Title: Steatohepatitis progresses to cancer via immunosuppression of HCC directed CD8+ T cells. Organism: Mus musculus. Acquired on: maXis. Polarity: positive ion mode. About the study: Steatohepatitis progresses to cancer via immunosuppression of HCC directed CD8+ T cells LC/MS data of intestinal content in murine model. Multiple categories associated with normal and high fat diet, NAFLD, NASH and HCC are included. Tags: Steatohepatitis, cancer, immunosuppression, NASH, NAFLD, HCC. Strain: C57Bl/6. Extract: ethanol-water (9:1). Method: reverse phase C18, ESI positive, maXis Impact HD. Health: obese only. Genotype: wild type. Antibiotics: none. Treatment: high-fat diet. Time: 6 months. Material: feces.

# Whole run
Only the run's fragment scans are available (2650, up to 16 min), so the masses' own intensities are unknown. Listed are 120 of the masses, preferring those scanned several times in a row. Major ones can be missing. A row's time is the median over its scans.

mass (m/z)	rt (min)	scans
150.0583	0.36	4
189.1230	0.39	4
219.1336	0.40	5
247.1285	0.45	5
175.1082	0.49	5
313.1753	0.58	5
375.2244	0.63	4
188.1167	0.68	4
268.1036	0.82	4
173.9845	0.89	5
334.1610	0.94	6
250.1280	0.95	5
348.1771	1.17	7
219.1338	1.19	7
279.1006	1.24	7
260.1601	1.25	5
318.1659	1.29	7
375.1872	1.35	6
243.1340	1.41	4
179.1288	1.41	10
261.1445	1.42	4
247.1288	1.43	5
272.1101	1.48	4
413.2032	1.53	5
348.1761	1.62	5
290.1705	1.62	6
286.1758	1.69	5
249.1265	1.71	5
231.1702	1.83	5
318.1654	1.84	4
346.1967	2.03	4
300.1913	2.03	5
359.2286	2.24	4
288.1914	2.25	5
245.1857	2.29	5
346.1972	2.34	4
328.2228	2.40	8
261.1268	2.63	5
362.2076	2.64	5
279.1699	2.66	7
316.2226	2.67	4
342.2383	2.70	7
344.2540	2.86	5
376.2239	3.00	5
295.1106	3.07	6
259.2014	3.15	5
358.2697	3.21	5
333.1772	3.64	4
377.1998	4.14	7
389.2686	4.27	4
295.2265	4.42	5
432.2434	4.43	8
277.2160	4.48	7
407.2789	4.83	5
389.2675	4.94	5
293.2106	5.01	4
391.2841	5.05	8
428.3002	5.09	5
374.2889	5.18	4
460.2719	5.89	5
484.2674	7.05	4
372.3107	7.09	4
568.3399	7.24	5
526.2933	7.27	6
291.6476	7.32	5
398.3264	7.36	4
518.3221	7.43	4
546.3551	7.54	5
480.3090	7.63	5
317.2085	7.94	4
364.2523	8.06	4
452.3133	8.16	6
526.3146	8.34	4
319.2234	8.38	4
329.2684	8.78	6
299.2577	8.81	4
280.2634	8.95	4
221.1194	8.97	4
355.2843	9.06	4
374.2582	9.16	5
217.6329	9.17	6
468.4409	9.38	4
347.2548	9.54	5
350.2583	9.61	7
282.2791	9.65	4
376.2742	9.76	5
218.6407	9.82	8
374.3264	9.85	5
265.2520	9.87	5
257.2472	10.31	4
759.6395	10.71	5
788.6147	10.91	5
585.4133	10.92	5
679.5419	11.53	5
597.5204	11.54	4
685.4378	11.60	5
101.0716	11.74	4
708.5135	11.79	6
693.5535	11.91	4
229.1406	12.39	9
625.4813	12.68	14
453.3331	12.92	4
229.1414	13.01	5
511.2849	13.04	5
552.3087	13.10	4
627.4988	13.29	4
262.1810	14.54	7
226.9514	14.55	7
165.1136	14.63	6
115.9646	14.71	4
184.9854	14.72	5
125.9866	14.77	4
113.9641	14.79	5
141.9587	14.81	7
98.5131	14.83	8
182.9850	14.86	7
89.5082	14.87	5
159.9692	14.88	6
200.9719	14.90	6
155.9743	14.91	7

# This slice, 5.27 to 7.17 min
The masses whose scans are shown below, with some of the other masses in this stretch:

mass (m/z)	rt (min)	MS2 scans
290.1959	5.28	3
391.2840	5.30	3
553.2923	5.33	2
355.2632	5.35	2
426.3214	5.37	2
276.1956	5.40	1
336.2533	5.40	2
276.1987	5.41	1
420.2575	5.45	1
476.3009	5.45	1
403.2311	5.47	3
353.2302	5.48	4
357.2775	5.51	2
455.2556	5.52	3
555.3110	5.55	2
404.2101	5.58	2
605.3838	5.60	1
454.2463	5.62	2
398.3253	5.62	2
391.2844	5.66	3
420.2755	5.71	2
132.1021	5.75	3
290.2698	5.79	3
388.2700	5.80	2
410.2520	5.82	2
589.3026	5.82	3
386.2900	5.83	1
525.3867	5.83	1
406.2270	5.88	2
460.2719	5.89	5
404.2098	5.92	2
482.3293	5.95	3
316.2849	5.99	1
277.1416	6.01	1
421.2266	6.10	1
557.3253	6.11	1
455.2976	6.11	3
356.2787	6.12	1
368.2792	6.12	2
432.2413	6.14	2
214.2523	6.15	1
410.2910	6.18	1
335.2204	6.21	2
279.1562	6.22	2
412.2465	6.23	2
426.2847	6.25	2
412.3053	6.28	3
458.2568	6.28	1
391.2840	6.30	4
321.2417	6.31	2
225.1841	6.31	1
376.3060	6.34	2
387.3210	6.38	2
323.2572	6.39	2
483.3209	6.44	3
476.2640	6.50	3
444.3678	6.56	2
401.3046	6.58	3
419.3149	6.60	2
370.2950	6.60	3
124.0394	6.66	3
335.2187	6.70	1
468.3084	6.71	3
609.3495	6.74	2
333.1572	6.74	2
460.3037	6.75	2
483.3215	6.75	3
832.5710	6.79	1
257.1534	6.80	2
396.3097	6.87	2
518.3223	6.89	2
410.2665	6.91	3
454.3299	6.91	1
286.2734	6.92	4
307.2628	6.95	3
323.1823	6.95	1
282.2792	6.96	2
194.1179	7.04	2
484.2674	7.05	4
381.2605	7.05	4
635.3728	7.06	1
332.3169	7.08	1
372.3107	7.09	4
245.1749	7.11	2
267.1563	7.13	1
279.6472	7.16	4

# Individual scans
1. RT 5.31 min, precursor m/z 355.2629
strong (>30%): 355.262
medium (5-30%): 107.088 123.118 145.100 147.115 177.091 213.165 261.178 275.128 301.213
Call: Ion formula probably C24H35O2+. May be an in-source fragment.

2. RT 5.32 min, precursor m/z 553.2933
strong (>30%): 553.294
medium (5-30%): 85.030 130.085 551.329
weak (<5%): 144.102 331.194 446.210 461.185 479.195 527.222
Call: Small ions: 144.102 C7H14NO2+.

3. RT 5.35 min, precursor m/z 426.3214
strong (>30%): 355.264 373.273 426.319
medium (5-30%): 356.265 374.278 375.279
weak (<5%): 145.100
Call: Ranked ion formulas (unconfirmed): C24H44NO5+ 0.74. Assuming C24H44NO5+: fragment formulas: 373.273 C24H37O3+, 355.264 C24H35O2+.

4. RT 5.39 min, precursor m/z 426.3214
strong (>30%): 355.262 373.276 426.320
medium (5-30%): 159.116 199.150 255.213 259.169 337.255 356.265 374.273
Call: Likely cholic acid, CC(CCC(=O)O)C1CCC2C3C(O)CC4CC(O)CCC4(C)C3CC(O)C12C or a close isomer (C24H40O5, [M+NH4]+). Estimated probability 0.72. Class: Steroids and steroid derivatives. A better scan would help confirm this.
Candidates for C24H40O5 [M+NH4]+, with the chance of each:
  0.23 cholic acid, CC(CCC(=O)O)C1CCC2C3C(O)CC4CC(O)CCC4(C)C3CC(O)C12C
  0.09 1,3,12-Trihydroxycholan-24-oic acid, CC(CCC(=O)O)C1CCC2C3CCC4CC(O)CC(O)C4(C)C3CC(O)C12C
  0.07 1beta,3alpha,7alpha-Trihydroxy-5beta-cholan-24-oic Acid, CC(CCC(=O)O)C1CCC2C3C(O)CC4CC(O)CC(O)C4(C)C3CCC12C
  0.04 avicholic acid, CC(CCC(=O)O)C1C(O)CC2C3C(O)CC4CC(O)CCC4(C)C3CCC21C
  0.03 CC(CCC(=O)O)C1CCC2C3C(O)CC4CCC(O)CC4(C)C3CC(O)C12C
  0.54 something else
Fragment ions:
  426.320 precursor
  373.276 C24H37O3+
  355.262 C24H35O2+

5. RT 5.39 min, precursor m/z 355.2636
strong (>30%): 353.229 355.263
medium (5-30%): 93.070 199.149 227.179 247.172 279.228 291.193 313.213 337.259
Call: Ion formula probably C24H35O2+.

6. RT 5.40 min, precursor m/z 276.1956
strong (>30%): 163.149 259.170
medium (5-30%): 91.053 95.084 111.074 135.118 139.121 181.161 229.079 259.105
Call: Ion formula C17H26NO2+; adduct and structure open. Estimated probability 0.99.
Fragment ions:
  259.170 C17H23O2+
  163.149 C12H19+

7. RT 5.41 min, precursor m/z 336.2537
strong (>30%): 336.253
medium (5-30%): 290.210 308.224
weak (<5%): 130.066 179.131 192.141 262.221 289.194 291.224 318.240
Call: Ion C20H34NO3+, likely [M+H]+ of C20H33NO3; structure open.

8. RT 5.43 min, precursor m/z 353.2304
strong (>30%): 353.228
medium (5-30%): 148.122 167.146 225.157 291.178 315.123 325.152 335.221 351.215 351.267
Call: Precursor loses H2O to 335.221.

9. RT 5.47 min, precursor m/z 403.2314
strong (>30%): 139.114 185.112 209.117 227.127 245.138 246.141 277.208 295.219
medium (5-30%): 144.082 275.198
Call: No annotation.

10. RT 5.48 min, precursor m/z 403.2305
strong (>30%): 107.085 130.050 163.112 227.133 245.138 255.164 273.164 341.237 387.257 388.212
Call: Small ions: 163.112 C11H15O+, 130.050 C5H8NO3+, 107.085 C8H11+.

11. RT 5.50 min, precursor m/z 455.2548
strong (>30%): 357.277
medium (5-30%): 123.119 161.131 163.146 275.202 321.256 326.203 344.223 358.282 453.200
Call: Precursor loses H3PO4 to 357.277.

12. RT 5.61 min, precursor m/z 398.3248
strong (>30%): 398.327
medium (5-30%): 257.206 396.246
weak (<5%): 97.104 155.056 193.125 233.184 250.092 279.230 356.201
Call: No confident match or formula.

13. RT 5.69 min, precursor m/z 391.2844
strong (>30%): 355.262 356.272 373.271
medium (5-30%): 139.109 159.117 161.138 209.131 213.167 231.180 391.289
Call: Ion formula C24H39O4+; adduct and structure open. Estimated probability 1.00. Class: Steroids and steroid derivatives.
Fragment ions:
  391.289 precursor
  356.272 C24H36O2+•
  355.262 C24H35O2+
  159.117 C12H15+

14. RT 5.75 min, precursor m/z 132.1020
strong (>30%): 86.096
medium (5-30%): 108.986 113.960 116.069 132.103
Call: Ion C6H14NO2+, likely [M+H]+ of C6H13NO2; structure open. Estimated probability 0.96. Class: Carboxylic acids and derivatives.
Fragment ions:
  132.103 precursor
  86.096 C5H12N+

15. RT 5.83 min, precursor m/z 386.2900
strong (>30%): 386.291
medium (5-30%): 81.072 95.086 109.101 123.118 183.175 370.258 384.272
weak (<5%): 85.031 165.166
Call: Ion formula C21H40NO5+; adduct and structure open. Estimated probability 0.91.
Fragment ions:
  386.291 precursor
  370.258 C20H36NO5+
  183.175 C12H23O+
  123.118 C9H15+
  109.101 C8H13+
  95.086 C7H11+

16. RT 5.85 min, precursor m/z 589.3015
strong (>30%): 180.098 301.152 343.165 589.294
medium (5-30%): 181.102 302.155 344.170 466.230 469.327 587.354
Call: Ion formula probably C33H41N4O6+. Estimated probability 0.61.
Candidates for C33H40N4O6 [M+H]+, with the chance of each:
  0.24 C=CC1=C(C)C(CC2=NC(=Cc3[nH]c(CC4NC(=O)C(C)=C4CC)c(C)c3CCC(=O)O)C(CCC(=O)O)=C2C)NC1=O
  0.14 CCC1=C(C)C(=Cc2[nH]c(Cc3[nH]c(C=C4NC(=O)C(C)=C4CC)c(C)c3CCC(=O)O)c(CCC(=O)O)c2C)NC1=O
  0.03 C=CC1=C(C)C(=O)NC1CC1=NC(=Cc2[nH]c(CC3NC(=O)C(CC)=C3C)c(C)c2CCC(=O)O)C(CCC(=O)O)=C1C
  0.59 something else
Fragment ions:
  344.170 C14H24N4O6+•
  343.165 C19H23N2O4+
  180.098 C5H14N3O4+

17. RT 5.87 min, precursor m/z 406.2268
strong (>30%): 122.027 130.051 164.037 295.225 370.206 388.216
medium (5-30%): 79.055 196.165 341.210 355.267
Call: Precursor loses H2O to 388.216, 2 H2O to 370.206. Small ions: 130.051 C5H8NO3+.

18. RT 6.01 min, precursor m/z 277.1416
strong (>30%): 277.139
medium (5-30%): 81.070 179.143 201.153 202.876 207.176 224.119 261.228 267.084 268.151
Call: Small ions: 81.070 C6H9+.

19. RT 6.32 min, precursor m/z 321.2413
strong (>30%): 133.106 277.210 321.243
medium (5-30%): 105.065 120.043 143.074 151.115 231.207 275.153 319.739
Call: Ion formula probably C20H33O3+. A better scan would help confirm this. Much of the strong signal is not assigned to this ion.

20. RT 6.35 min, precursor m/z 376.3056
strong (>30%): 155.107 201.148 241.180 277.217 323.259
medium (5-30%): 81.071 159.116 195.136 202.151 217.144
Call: Ion formula C20H42NO5+; adduct and structure open. Estimated probability 0.97.
Fragment ions:
  323.259 C20H35O3+
  277.217 C18H29O2+
  217.144 C11H21O4+
  201.148 C11H21O3+
  155.107 C9H15O2+
  81.071 C6H9+

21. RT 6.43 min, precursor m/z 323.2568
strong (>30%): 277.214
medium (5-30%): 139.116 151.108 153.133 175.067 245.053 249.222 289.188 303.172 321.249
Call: Ion formula C20H35O3+; adduct and structure open. A better scan would help confirm this. Much of the strong signal is not assigned to this ion.

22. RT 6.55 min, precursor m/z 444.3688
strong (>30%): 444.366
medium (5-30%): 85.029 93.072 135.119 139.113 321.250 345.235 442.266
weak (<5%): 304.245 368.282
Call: Small ions: 85.029 C4H5O2+.

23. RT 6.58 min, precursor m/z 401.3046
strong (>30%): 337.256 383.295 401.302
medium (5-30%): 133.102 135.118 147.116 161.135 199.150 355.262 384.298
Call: Precursor loses H2O to 383.295. Small ions: 135.118 C10H15+, 133.102 C10H13+.

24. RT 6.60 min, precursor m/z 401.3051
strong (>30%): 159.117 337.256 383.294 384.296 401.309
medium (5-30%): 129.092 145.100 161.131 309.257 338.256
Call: Small ions: 159.117 C12H15+, 129.092 C7H13O2+.

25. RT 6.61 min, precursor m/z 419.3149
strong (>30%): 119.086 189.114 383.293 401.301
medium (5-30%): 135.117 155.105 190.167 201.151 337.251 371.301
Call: Precursor loses 2 H2O to 383.293. Small ions: 135.117 C10H15+, 119.086 C9H11+.

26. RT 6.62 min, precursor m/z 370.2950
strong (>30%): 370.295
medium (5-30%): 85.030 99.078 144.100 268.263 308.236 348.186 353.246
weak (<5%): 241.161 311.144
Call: Ion formula probably C21H40NO4+.

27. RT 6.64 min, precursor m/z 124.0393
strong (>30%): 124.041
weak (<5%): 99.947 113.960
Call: Ion formula probably C6H6NO2+.

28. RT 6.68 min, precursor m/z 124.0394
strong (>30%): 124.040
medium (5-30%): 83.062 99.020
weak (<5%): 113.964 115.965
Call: Ion formula probably C6H6NO2+.

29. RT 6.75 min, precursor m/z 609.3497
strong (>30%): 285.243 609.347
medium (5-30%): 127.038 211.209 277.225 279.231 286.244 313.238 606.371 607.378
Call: Precursor loses C12H20O10 to 285.243.

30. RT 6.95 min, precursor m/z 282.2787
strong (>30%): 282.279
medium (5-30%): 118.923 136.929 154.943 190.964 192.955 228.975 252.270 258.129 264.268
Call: Ion formula probably C18H36NO+.

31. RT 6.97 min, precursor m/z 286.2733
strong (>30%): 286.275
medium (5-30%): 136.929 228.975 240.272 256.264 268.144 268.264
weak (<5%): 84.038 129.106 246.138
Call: Ion formula C17H36NO2+; adduct and structure open.

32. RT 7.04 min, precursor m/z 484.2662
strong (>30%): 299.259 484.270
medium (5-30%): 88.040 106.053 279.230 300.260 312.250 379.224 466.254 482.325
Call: Tentatively the lipid LPS 15:0 (C21H42NO9P, [M+H]+). A better scan would help confirm this. Estimated probability 0.61.
Fragment ions:
  484.270 precursor
  379.224 C18H36O6P+
  299.259 C18H35O3+
  88.040 C3H6NO2+

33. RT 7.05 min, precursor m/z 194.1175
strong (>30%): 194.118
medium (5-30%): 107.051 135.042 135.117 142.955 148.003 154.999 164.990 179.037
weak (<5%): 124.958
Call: Ion formula probably C11H16NO2+.

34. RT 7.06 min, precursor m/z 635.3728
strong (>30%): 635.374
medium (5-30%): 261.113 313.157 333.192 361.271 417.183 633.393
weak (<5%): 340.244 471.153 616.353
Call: Unknown.

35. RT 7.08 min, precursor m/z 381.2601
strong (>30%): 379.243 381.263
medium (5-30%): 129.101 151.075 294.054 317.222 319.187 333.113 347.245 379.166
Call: Not annotated.

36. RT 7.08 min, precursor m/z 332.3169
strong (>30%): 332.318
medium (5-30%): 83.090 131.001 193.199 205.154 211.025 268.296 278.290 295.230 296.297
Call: Ion formula probably C19H42NO3+. A better scan would help confirm this.

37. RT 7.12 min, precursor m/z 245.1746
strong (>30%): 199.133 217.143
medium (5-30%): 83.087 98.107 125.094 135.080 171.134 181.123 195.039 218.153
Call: Ion C13H25O4+, likely [M+H]+ of C13H24O4; structure open.

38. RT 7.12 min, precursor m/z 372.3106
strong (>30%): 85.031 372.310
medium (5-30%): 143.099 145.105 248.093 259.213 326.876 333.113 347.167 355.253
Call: Ion formula probably C21H42NO4+.

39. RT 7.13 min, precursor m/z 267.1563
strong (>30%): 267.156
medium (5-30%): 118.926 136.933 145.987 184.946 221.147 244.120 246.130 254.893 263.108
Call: Elutes with scan 37, and together they fit one molecule, C13H24O4, as [M+H]+ there and [M+Na]+ here. That would make the ion C13H24NaO4+.

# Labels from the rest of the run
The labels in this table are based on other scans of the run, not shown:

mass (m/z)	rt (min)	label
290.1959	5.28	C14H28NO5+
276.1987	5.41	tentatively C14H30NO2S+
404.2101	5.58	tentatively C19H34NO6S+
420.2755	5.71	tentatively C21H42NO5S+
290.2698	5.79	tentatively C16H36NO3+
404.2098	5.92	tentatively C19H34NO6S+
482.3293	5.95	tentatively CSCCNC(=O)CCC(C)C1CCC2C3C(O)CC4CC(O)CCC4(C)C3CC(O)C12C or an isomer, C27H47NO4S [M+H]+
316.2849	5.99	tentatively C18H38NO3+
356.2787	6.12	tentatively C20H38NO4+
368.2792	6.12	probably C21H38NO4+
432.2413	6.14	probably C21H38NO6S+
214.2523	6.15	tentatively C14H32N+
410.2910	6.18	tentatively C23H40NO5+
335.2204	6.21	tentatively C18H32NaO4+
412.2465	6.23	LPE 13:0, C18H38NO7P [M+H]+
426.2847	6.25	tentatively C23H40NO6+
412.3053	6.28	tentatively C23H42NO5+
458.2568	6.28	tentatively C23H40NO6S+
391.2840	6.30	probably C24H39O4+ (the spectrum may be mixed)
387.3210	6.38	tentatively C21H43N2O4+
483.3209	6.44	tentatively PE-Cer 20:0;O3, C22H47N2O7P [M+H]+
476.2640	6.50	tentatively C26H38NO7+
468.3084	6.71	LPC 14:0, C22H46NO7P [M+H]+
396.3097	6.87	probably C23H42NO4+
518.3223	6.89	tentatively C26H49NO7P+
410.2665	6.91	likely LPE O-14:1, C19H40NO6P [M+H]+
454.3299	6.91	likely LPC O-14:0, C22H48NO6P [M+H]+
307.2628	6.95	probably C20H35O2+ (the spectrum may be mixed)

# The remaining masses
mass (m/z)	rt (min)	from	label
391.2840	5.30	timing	probably [M+H-H2O]+ of the molecule that gives 426.3214 (likely cholic acid or an isomer)
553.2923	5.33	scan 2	not assigned
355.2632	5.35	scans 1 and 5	tentatively C24H35O2+
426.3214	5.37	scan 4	likely cholic acid or an isomer, C24H40O5 [M+NH4]+
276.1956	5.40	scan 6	C17H26NO2+
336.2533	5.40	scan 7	probably C20H33NO3 [M+H]+
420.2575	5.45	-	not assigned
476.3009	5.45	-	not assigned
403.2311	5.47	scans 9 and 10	not assigned
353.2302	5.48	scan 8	not assigned
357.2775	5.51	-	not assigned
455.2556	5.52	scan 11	not assigned
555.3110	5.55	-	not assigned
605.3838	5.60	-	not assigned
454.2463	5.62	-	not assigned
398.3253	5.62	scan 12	not assigned
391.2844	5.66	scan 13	C24H39O4+
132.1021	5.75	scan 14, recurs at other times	probably C6H13NO2 [M+H]+ (perhaps background, or a peak's tail)
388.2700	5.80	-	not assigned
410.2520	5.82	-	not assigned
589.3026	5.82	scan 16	tentatively C33H41N4O6+
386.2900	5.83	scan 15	C21H40NO5+
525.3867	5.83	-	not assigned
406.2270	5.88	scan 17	not assigned
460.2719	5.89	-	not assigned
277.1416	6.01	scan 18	not assigned
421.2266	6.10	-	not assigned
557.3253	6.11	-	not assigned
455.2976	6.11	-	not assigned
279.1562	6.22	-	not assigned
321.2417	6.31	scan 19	tentatively C20H33O3+ (the spectrum may be mixed)
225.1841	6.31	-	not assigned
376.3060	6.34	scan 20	C20H42NO5+
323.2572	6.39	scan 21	probably C20H35O3+ (the spectrum may be mixed)
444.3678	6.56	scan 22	not assigned
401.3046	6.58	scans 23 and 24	not assigned
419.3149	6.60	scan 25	not assigned
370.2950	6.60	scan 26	tentatively C21H40NO4+
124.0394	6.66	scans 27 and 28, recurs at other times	tentatively C6H6NO2+ (perhaps background, or a peak's tail)
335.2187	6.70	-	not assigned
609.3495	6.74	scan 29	not assigned
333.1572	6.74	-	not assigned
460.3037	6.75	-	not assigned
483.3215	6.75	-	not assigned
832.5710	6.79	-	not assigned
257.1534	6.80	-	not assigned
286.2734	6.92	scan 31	probably C17H36NO2+
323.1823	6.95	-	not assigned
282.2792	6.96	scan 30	tentatively C18H36NO+
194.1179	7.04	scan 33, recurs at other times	tentatively C11H16NO2+ (perhaps background, or a peak's tail)
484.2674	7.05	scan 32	tentatively LPS 15:0, C21H42NO9P [M+H]+
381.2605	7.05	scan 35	not assigned
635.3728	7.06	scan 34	not assigned
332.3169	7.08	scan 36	tentatively C19H42NO3+
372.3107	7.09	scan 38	tentatively C21H42NO4+
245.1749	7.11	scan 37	probably C13H24O4 [M+H]+
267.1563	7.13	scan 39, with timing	probably [M+Na]+ of the molecule that gives 245.1749 (C13H24O4)
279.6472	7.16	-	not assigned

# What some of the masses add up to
- At 5.37 min, 2 masses probably come from one molecule, likely cholic acid or an isomer (C24H40O5): 426.3214 [M+NH4]+ and 391.2840 [M+H-H2O]+.
- At 7.11 min, 2 masses probably come from one molecule, C13H24O4: 245.1749 [M+H]+ and 267.1563 [M+Na]+.